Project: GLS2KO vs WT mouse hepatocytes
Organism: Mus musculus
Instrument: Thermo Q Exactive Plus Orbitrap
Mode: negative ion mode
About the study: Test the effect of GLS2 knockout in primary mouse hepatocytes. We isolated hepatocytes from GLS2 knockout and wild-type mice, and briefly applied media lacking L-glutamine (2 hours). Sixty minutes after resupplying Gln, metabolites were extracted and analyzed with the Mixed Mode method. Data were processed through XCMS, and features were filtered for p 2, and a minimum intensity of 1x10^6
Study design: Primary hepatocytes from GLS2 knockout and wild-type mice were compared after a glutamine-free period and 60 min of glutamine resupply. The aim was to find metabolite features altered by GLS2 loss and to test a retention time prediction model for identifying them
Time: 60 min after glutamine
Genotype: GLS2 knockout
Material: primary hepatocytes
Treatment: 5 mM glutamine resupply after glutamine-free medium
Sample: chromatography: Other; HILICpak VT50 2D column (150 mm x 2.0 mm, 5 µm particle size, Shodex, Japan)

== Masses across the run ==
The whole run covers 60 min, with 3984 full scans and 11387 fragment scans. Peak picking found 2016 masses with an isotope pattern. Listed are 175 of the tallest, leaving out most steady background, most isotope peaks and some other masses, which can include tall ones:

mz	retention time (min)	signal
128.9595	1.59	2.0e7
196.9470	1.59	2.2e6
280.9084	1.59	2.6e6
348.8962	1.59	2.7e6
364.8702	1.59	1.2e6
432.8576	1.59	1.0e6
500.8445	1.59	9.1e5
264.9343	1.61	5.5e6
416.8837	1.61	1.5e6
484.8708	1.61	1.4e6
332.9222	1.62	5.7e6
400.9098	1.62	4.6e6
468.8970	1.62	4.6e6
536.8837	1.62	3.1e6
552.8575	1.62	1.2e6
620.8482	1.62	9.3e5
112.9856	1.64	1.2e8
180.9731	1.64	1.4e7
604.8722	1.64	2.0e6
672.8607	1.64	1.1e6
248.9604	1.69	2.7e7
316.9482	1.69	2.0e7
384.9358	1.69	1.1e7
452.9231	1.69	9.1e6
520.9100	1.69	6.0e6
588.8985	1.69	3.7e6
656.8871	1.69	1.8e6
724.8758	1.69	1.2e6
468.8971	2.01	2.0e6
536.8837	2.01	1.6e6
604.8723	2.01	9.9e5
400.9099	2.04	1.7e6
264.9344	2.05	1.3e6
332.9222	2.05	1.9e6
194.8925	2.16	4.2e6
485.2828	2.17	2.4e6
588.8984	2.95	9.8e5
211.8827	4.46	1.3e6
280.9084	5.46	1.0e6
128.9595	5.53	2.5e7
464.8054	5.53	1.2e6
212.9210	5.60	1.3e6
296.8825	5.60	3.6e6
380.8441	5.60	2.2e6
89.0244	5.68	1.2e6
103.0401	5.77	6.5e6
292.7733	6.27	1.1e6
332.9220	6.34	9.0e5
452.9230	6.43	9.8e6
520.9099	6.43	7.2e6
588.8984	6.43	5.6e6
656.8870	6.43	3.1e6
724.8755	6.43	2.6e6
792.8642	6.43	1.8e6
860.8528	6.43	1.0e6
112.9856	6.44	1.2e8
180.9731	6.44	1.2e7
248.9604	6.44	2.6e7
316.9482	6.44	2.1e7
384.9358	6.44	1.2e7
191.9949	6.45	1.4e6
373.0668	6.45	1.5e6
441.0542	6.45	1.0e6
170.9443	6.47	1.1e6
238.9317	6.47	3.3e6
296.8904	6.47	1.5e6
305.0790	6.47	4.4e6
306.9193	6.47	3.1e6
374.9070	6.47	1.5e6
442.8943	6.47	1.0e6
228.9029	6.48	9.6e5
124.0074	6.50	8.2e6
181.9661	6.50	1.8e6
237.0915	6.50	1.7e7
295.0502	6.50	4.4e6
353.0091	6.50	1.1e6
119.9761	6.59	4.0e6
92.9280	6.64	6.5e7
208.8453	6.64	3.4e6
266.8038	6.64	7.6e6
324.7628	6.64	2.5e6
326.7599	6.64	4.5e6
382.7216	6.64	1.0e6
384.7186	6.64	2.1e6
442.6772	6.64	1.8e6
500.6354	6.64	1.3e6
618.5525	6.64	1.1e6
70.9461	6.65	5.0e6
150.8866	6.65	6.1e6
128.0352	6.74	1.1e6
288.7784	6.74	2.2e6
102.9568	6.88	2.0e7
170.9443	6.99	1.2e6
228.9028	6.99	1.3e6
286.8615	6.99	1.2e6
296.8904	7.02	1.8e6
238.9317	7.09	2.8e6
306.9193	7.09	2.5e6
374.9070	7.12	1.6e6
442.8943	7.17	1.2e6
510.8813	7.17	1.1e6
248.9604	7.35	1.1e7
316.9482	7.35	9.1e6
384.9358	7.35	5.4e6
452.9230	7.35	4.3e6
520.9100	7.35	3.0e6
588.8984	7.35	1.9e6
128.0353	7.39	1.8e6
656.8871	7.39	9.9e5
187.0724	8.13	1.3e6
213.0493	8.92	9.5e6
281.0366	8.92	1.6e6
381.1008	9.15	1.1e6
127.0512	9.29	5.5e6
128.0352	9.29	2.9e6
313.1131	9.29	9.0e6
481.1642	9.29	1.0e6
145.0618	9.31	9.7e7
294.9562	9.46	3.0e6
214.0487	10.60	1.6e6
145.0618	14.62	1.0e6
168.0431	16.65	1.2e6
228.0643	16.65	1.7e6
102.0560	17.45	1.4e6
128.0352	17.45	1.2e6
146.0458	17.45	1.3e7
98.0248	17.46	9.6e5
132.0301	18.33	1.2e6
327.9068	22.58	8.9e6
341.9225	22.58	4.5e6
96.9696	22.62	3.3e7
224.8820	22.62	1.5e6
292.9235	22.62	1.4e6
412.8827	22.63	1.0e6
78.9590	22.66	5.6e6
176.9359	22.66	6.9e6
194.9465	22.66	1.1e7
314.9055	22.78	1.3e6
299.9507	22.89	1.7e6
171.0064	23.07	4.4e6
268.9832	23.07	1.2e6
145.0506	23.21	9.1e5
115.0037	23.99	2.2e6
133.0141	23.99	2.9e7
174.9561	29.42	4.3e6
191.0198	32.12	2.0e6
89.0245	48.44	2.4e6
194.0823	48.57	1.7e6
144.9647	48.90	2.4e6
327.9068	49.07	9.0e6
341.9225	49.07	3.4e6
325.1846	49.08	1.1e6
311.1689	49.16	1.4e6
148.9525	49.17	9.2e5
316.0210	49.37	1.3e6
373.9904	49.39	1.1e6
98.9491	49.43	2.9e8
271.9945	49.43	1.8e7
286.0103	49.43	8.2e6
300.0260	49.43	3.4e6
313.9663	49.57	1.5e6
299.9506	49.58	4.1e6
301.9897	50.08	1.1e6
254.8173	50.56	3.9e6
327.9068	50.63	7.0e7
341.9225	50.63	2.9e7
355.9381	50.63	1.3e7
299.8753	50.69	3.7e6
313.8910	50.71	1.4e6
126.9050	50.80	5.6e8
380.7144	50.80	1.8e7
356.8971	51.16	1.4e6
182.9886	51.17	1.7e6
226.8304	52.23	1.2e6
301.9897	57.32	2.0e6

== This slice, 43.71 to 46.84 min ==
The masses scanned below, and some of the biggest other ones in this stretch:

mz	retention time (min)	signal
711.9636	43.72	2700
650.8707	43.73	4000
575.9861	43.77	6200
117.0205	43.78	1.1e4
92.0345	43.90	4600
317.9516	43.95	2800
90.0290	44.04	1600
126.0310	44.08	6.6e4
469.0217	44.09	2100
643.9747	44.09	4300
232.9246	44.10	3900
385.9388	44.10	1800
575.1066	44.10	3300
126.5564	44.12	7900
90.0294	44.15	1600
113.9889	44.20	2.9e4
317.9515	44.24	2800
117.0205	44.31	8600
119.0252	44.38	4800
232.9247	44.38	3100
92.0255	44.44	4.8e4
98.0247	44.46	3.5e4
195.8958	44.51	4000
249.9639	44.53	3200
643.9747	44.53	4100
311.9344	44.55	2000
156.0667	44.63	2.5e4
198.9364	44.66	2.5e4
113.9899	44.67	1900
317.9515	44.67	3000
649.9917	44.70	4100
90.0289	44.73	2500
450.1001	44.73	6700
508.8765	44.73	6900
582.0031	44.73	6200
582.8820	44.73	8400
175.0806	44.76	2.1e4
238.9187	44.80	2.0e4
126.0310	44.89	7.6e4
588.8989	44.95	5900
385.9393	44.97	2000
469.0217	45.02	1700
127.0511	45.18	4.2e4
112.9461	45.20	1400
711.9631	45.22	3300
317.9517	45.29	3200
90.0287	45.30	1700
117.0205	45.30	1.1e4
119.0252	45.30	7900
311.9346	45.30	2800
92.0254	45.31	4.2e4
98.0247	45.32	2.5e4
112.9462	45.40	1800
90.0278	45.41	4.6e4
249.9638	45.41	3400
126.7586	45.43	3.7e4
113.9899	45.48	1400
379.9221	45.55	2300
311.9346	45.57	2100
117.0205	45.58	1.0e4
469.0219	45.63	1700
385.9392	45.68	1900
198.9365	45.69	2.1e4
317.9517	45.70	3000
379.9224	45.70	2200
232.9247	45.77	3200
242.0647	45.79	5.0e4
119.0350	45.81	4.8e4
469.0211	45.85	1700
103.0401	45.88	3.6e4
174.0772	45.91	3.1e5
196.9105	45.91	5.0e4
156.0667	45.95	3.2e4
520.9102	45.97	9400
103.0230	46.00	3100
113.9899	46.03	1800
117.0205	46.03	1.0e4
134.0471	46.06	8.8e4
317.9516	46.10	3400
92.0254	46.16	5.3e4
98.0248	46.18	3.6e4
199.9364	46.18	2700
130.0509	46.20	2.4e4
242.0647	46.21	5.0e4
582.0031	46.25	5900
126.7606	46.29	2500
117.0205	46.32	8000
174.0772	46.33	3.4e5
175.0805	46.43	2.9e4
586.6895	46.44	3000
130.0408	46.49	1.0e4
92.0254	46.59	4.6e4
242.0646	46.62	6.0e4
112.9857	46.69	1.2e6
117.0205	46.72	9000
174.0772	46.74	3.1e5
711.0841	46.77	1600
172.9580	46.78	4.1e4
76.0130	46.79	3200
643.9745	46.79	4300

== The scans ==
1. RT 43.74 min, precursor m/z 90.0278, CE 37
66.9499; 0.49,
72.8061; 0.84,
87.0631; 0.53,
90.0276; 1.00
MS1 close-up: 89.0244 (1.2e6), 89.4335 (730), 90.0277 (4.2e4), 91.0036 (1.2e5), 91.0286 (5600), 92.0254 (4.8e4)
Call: Ion formula probably C3H5O3-. The selected precursor is its M+1 isotope peak.

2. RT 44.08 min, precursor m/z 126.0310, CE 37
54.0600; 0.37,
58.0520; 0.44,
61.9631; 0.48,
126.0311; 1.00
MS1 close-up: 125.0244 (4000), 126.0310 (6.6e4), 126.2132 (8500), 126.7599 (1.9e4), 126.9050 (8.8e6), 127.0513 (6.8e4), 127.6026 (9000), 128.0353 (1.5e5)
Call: Ion formula probably C4H4N3O2-. Much of the strong signal is not assigned to this ion.

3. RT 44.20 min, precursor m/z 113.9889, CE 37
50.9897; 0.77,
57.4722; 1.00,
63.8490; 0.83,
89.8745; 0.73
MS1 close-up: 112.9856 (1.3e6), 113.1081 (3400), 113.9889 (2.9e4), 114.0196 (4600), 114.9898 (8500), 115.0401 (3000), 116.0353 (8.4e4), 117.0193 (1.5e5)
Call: The ion is C2F3O2-. The selected precursor is its M+1 isotope peak.

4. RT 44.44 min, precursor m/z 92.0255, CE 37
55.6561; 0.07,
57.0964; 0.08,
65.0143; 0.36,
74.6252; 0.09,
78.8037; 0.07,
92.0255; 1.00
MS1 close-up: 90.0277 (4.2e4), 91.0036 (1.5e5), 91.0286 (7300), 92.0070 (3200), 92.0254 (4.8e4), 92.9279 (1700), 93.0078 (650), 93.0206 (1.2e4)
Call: Ion formula probably C4H2N3-. May be an in-source fragment. Estimated probability 0.83.
Assigned peaks:
m/z 92.0255 C4H2N3- (precursor)
m/z 65.0143 C3HN2- (HCN lost)

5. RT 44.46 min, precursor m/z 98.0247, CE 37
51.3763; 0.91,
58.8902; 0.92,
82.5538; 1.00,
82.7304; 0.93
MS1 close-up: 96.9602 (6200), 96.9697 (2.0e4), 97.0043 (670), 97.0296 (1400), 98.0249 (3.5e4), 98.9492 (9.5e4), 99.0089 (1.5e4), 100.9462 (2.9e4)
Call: The ion is C4H4NO2-. This ion alone may not settle the call. Much of the strong signal is not assigned to this ion.

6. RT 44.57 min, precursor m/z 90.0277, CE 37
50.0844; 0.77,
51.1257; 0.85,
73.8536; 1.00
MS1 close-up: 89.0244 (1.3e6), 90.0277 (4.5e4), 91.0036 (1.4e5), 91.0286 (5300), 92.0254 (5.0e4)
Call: Ion formula probably C3H5O3-. The selected precursor is its M+1 isotope peak.

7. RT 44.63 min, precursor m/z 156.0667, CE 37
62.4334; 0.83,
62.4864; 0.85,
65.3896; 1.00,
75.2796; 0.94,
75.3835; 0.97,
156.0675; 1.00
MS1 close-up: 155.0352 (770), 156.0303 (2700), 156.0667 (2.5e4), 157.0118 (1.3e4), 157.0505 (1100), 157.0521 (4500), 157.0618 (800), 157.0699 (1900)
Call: The ion is C7H10NO3-. This ion alone may not settle the call. Much of the strong signal is not assigned to this ion.

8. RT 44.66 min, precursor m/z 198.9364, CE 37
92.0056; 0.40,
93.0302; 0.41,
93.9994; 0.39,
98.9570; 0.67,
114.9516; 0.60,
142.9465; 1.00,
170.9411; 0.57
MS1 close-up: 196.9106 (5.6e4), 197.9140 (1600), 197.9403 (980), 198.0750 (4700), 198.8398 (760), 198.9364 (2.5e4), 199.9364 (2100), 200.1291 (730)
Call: Likely inorganic or metal-containing ion. Estimated probability 0.80.

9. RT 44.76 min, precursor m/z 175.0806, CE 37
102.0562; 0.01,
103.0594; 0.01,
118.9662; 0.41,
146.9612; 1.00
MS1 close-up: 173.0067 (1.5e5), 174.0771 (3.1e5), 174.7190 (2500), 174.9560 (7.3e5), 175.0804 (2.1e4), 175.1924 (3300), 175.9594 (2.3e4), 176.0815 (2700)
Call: The ion is C7H12NO4-. The selected precursor is its M+1 isotope peak. The spectrum may be mixed.

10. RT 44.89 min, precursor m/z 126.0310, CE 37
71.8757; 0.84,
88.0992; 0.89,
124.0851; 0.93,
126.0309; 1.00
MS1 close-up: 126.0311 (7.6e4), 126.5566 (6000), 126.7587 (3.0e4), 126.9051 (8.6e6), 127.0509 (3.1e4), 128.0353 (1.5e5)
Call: Ion formula probably C4H4N3O2-. Much of the strong signal is not assigned to this ion.

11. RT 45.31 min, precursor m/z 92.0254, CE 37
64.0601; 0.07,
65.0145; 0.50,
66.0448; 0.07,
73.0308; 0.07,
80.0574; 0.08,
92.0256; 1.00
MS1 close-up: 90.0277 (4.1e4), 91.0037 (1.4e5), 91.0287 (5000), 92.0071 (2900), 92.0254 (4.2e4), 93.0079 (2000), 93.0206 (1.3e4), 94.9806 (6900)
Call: Ion C4H2N3-, likely [M-H]- of C4H3N3; structure open. Estimated probability 0.90.
Possible structures for C4H3N3 [M-H]- (probability):
2-(aminomethylidene)propanedinitrile, N#CC(C#N)=CN, p=14%
1H-pyrazole-3-carbonitrile, N#Cc1cc[nH]n1, p=4%
something else, p=82%
Assigned peaks:
m/z 92.0256 C4H2N3- (precursor)
m/z 65.0145 C3HN2- (HCN lost)

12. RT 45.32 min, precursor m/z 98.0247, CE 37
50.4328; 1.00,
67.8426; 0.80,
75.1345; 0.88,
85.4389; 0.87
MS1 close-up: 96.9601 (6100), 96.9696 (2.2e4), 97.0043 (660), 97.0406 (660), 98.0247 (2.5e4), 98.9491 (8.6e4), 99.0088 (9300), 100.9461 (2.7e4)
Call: Ion formula probably C4H4NO2-. This ion alone may not settle the call. Much of the strong signal is not assigned to this ion.

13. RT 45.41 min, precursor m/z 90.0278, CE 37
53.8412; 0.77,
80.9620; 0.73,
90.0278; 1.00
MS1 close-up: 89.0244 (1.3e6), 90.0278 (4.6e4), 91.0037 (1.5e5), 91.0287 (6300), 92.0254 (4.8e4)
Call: Ion formula probably C3H5O3-. The selected precursor is its M+1 isotope peak.

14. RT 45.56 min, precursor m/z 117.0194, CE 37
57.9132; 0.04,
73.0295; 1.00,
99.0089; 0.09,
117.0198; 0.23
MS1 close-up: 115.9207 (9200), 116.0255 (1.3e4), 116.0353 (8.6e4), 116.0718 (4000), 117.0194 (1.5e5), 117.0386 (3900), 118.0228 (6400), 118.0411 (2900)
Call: Ion C4H5O4-, likely [M-H]- of C4H6O4; structure open. Estimated probability 0.96.
Possible structures for C4H6O4 [M-H]- (probability):
Succinic acid, O=C(O)CCC(=O)O, p=41%
Methylmalonic acid, CC(C(=O)O)C(=O)O, p=5%
3-hydroxy-3-(1-hydroxyethyl)oxiran-2-one, CC(O)C1(O)OC1=O, p=5%
something else, p=49%
Assigned peaks:
m/z 117.0198 C4H5O4- (precursor)
m/z 99.0089 C4H3O3- (H2O lost)
m/z 73.0295 C3H5O2- (CO2 lost)

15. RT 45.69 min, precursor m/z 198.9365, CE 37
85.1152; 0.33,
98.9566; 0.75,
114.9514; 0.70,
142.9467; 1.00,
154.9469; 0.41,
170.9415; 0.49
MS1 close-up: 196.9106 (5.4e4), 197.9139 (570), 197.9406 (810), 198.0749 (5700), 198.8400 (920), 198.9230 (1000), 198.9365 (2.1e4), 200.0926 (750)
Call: Likely inorganic or metal-containing ion. Estimated probability 0.80.

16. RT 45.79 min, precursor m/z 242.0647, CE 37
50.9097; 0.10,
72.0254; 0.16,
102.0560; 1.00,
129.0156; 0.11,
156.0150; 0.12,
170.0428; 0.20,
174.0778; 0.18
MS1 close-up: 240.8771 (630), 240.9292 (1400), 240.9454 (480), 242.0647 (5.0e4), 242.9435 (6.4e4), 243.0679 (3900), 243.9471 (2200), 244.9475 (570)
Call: Ion C8H13NNaO6-, likely [M-H+HCOONa]- of C7H13NO4; structure open. This ion alone may not settle the call. Estimated probability 0.92.
Assigned peaks:
m/z 174.0778 C7H12NO4- (CHNaO2 lost)
m/z 170.0428 C5H9NNaO4- (C3H4O2 lost)
m/z 102.0560 C4H8NO2- (C4H5NaO4 lost)

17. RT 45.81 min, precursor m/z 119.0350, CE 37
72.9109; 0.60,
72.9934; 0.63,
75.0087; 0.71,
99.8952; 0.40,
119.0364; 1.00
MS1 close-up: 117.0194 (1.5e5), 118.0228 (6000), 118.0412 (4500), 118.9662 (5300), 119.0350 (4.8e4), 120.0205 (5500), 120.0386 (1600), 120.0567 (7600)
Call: The ion is C4H7O4-. Estimated probability 1.00.
Assigned peaks:
m/z 119.0364 C4H7O4- (precursor)
m/z 75.0087 C2H3O3- (C2H4O lost)
m/z 72.9934 C2HO3- (C2H6O lost)

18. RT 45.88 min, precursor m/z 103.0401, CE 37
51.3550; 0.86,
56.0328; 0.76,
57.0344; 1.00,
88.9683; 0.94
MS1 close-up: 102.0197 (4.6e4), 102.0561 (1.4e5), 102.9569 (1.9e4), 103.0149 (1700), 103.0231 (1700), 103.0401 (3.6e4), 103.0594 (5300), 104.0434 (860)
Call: The ion is C4H7O3-. Much of the strong signal is not assigned to this ion.

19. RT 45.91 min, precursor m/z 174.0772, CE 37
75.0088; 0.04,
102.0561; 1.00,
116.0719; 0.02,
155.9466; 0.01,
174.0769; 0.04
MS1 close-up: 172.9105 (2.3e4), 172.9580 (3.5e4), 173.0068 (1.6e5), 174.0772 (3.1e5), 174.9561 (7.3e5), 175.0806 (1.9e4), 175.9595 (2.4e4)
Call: Ion C7H12NO4-, likely [M-H]- of C7H13NO4; structure open. Estimated probability 0.98.
Assigned peaks:
m/z 174.0769 C7H12NO4- (precursor)
m/z 102.0561 C4H8NO2- (C3H4O2 lost)
m/z 75.0088 C2H3O3- (C5H9NO lost)

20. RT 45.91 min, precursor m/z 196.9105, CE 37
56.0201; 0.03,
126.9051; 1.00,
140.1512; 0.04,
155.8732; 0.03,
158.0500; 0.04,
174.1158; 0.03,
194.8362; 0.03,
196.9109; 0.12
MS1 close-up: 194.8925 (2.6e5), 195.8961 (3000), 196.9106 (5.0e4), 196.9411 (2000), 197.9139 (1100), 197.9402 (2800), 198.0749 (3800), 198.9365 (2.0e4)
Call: Likely inorganic or metal-containing ion. Estimated probability 0.65.

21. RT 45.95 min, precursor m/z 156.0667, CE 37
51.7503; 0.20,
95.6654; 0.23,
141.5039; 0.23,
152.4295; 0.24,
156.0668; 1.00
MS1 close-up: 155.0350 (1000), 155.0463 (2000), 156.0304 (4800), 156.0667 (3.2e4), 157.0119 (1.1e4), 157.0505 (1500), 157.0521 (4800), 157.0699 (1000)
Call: The ion is C7H10NO3-. This ion alone may not settle the call.

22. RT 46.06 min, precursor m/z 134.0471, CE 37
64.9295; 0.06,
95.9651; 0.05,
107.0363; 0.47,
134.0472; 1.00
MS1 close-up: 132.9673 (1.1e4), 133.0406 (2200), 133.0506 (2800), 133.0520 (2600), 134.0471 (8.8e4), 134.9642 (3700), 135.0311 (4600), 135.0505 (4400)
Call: Ion C5H4N5-, likely [M-H]- of C5H5N5; structure open. Estimated probability 0.98.
Possible structures for C5H5N5 [M-H]- (probability):
Adenine, Nc1nc[nH]c2ncnc1-2, p=48%
1H-Pyrazolo[3,4-d]pyrimidin-4-amine, Nc1ncnc2[nH]ncc12, p=3%
something else, p=49%
Assigned peaks:
m/z 134.0472 C5H4N5- (precursor)
m/z 107.0363 C4H3N4- (HCN lost)

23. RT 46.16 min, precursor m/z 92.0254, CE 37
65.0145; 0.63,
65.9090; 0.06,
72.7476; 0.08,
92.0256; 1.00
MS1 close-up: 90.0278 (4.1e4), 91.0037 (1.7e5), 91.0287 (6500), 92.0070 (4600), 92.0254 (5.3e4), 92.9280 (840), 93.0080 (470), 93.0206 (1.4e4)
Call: Ion formula probably C4H2N3-. May be an in-source fragment. Estimated probability 0.61.
Assigned peaks:
m/z 92.0256 C4H2N3- (precursor)
m/z 65.0145 C3HN2- (HCN lost)

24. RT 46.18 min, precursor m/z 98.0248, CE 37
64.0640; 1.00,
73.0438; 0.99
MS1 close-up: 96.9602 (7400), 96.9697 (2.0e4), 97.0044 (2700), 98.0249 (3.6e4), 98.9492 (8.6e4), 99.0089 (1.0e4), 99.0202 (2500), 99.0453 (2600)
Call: Ion formula probably C4H4NO2-. This ion alone may not settle the call. Much of the strong signal is not assigned to this ion.

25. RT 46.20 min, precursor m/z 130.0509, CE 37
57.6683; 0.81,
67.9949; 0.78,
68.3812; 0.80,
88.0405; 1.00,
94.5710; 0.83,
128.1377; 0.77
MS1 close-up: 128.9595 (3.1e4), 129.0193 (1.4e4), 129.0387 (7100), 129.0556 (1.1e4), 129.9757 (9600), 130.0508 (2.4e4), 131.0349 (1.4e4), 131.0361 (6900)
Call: Ion C5H8NO3-, likely [M-H]- of C5H9NO3; structure open. Much of the strong signal is not assigned to this ion.

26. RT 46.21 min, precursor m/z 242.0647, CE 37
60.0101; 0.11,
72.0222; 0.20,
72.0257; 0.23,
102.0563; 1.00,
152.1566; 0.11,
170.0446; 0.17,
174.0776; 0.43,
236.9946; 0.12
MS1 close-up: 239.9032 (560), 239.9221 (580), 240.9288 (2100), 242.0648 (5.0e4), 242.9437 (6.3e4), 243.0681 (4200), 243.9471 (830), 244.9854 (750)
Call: Ion C8H13NNaO6-, likely [M-H+HCOONa]- of C7H13NO4; structure open. This ion alone may not settle the call. Estimated probability 0.92.
Assigned peaks:
m/z 174.0776 C7H12NO4- (CHNaO2 lost)
m/z 170.0446 C5H9NNaO4- (C3H4O2 lost)
m/z 102.0563 C4H8NO2- (C4H5NaO4 lost)
m/z 60.0101 CH2NO2- (C7H11NaO4 lost)

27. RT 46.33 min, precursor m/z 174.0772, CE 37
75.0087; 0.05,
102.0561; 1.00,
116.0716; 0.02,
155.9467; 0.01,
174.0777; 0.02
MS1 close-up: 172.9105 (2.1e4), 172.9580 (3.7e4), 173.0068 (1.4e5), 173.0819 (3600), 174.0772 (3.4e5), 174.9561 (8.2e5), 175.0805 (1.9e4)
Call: Ion C7H12NO4-, likely [M-H]- of C7H13NO4; structure open. Estimated probability 0.98.
Assigned peaks:
m/z 174.0777 C7H12NO4- (precursor)
m/z 102.0561 C4H8NO2- (C3H4O2 lost)
m/z 75.0087 C2H3O3- (C5H9NO lost)

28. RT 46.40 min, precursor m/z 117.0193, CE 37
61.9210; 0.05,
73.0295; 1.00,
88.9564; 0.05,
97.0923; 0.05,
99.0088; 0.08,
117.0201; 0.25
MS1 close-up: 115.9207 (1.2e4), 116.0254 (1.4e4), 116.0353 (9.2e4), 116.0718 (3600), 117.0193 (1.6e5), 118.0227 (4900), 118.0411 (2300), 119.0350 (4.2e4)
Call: Ion C4H5O4-, likely [M-H]- of C4H6O4; structure open. Estimated probability 0.99.
Possible structures for C4H6O4 [M-H]- (probability):
Succinic acid, O=C(O)CCC(=O)O, p=48%
something else, p=52%
Assigned peaks:
m/z 117.0201 C4H5O4- (precursor)
m/z 99.0088 C4H3O3- (H2O lost)
m/z 73.0295 C3H5O2- (CO2 lost)

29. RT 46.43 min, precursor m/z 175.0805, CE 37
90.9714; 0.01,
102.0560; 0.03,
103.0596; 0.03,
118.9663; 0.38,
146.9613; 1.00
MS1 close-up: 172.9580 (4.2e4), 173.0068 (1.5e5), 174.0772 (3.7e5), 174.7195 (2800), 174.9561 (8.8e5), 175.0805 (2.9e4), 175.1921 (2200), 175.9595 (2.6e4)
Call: Likely inorganic or metal-containing ion. Estimated probability 0.80. The spectrum may be mixed.

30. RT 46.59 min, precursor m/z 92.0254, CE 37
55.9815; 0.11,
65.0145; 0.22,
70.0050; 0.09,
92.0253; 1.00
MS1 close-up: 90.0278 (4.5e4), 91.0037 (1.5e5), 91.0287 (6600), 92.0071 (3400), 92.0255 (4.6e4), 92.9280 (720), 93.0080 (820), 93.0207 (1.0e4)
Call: Ion C4H2N3-, likely [M-H]- of C4H3N3; structure open. Estimated probability 0.89.
Possible structures for C4H3N3 [M-H]- (probability):
2-(aminomethylidene)propanedinitrile, N#CC(C#N)=CN, p=14%
1H-pyrazole-3-carbonitrile, N#Cc1cc[nH]n1, p=4%
something else, p=82%
Assigned peaks:
m/z 92.0253 C4H2N3- (precursor)
m/z 65.0145 C3HN2- (HCN lost)

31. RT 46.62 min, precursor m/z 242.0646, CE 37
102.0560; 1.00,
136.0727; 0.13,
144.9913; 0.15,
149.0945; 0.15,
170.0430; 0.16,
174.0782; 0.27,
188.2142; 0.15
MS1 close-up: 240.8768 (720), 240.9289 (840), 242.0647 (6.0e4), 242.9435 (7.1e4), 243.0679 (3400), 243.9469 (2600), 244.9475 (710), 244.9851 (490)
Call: Ion C8H13NNaO6-, likely [M-H+HCOONa]- of C7H13NO4; structure open. This ion alone may not settle the call. Estimated probability 0.92.
Assigned peaks:
m/z 174.0782 C7H12NO4- (CHNaO2 lost)
m/z 170.0430 C5H9NNaO4- (C3H4O2 lost)
m/z 102.0560 C4H8NO2- (C4H5NaO4 lost)

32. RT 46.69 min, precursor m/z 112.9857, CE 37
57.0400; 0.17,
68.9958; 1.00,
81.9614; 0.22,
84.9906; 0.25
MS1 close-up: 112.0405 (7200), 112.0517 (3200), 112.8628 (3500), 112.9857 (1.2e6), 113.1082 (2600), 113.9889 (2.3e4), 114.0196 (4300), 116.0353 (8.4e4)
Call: Ion C2F3O2-, likely [M-H]- of C2HF3O2; structure open. Estimated probability 0.98.
Possible structures for C2HF3O2 [M-H]- (probability):
Trifluoroacetic acid, O=C(O)C(F)(F)F, p=41%
2,2-difluoro-2-hydroxyacetyl fluoride, O=C(F)C(O)(F)F, p=25%
something else, p=34%
Assigned peaks:
m/z 84.9906 CF3O- (CO lost)
m/z 68.9958 CF3- (CO2 lost)

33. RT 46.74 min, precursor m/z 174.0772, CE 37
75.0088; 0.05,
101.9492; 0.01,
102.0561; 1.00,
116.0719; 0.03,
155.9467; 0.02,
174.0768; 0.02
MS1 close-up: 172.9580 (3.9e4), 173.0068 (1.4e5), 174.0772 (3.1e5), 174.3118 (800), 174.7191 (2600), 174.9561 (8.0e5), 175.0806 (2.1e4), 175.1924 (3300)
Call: The ion is C7H12NO4-. Estimated probability 1.00. Likely class: Carboxylic acids and derivatives.
Assigned peaks:
m/z 174.0768 C7H12NO4- (precursor)
m/z 102.0561 C4H8NO2- (C3H4O2 lost)
m/z 75.0088 C2H3O3- (C5H9NO lost)

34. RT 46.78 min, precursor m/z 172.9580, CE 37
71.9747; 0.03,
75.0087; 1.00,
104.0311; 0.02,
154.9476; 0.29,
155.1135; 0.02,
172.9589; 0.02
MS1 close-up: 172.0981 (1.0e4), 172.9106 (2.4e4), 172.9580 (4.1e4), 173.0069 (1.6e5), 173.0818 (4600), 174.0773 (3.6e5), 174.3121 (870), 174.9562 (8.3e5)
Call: No confident formula. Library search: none. The spectrum may be mixed.

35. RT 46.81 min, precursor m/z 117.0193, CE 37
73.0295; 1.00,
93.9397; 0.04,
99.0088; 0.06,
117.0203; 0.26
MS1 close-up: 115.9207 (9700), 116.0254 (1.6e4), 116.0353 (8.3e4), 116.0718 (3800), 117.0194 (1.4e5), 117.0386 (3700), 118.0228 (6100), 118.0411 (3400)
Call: Ion C4H5O4-, likely [M-H]- of C4H6O4; structure open. Estimated probability 0.97.
Possible structures for C4H6O4 [M-H]- (probability):
Succinic acid, O=C(O)CCC(=O)O, p=48%
Methylmalonic acid, CC(C(=O)O)C(=O)O, p=6%
CC(O)C(=O)C(=O)O, p=5%
something else, p=41%
Assigned peaks:
m/z 117.0203 C4H5O4- (precursor)
m/z 99.0088 C4H3O3- (H2O lost)
m/z 73.0295 C3H5O2- (CO2 lost)

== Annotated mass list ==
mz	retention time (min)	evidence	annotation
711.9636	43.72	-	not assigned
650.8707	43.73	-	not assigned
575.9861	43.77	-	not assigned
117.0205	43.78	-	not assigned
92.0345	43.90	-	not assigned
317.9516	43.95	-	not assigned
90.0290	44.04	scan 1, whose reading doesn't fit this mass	not assigned
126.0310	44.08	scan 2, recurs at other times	tentatively C4H4N3O2- (the spectrum may be mixed) (perhaps background, or a peak's tail)
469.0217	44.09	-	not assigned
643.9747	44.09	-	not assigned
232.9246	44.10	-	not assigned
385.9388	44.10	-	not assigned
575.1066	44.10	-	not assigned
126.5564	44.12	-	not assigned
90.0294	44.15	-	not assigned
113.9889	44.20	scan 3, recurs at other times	perhaps an isotope peak of C2F3O2- (perhaps background, or a peak's tail)
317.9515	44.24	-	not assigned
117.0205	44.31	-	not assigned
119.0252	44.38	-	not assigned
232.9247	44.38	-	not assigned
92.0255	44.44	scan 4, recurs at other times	tentatively C4H2N3- (perhaps background, or a peak's tail)
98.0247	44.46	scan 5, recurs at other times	probably C4H4NO2- (the spectrum may be mixed) (perhaps background, or a peak's tail)
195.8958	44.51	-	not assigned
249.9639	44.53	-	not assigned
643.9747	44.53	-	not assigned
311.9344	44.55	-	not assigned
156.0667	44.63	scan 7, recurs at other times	probably C7H10NO3- (the spectrum may be mixed) (perhaps background, or a peak's tail)
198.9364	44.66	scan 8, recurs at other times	probably an inorganic or metal-containing ion (perhaps background, or a peak's tail)
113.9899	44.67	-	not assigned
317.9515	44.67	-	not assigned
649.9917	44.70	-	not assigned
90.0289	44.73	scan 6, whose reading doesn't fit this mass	not assigned
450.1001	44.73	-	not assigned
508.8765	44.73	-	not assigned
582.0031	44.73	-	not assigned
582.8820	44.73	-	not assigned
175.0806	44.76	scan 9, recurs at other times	perhaps an isotope peak of C7H12NO4- (perhaps background, or a peak's tail)
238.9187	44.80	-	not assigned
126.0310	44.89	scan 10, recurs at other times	tentatively C4H4N3O2- (the spectrum may be mixed) (perhaps background, or a peak's tail)
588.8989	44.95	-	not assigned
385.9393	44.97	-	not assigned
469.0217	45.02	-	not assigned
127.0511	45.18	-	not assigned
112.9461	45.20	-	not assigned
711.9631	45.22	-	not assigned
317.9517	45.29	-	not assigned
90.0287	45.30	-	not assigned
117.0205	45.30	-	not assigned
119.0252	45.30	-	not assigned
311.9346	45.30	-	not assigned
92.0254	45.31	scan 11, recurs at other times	probably C4H3N3 [M-H]- (perhaps background, or a peak's tail)
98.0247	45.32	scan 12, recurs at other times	tentatively C4H4NO2- (the spectrum may be mixed) (perhaps background, or a peak's tail)
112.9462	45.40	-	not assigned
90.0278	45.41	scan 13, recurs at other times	perhaps an isotope peak of C3H5O3- (perhaps background, or a peak's tail)
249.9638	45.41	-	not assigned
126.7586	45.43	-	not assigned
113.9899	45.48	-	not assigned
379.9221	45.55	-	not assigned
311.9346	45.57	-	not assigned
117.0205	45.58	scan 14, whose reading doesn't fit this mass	not assigned
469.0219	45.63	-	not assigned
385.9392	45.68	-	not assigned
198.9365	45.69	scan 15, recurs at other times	probably an inorganic or metal-containing ion (perhaps background, or a peak's tail)
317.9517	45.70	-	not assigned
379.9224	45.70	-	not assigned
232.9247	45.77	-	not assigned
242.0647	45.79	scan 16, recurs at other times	probably C7H13NO4 [M-H+HCOONa]- (perhaps background, or a peak's tail)
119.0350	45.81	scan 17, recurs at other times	C4H7O4- (perhaps background, or a peak's tail)
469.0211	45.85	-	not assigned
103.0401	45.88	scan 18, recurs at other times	probably C4H7O3- (the spectrum may be mixed) (perhaps background, or a peak's tail)
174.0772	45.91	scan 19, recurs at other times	probably C7H13NO4 [M-H]- (perhaps background, or a peak's tail)
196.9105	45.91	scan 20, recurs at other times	probably an inorganic or metal-containing ion (perhaps background, or a peak's tail)
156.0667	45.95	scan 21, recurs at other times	probably C7H10NO3- (perhaps background, or a peak's tail)
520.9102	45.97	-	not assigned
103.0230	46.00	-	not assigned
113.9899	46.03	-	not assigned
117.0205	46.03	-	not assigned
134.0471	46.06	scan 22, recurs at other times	probably C5H5N5 [M-H]- (perhaps background, or a peak's tail)
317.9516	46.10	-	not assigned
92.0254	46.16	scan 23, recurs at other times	tentatively C4H2N3- (perhaps background, or a peak's tail)
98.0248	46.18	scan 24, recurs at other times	tentatively C4H4NO2- (the spectrum may be mixed) (perhaps background, or a peak's tail)
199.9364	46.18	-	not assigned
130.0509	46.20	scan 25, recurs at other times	probably C5H9NO3 [M-H]- (the spectrum may be mixed) (perhaps background, or a peak's tail)
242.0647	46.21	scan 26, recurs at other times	probably C7H13NO4 [M-H+HCOONa]- (perhaps background, or a peak's tail)
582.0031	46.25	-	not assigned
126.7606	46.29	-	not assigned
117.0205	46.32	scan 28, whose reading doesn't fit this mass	not assigned
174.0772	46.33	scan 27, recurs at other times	probably C7H13NO4 [M-H]- (perhaps background, or a peak's tail)
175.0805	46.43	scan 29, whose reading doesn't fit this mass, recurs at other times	not assigned (perhaps background, or a peak's tail)
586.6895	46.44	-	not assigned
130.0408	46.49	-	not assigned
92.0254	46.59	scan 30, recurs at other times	probably C4H3N3 [M-H]- (perhaps background, or a peak's tail)
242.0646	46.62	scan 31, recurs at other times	probably C7H13NO4 [M-H+HCOONa]- (perhaps background, or a peak's tail)
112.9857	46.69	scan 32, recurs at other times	probably C2HF3O2 [M-H]- (perhaps background, or a peak's tail)
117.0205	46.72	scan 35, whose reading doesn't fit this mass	not assigned
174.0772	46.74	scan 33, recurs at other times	C7H12NO4- (perhaps background, or a peak's tail)
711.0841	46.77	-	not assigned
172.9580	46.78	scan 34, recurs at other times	not assigned (perhaps background, or a peak's tail)
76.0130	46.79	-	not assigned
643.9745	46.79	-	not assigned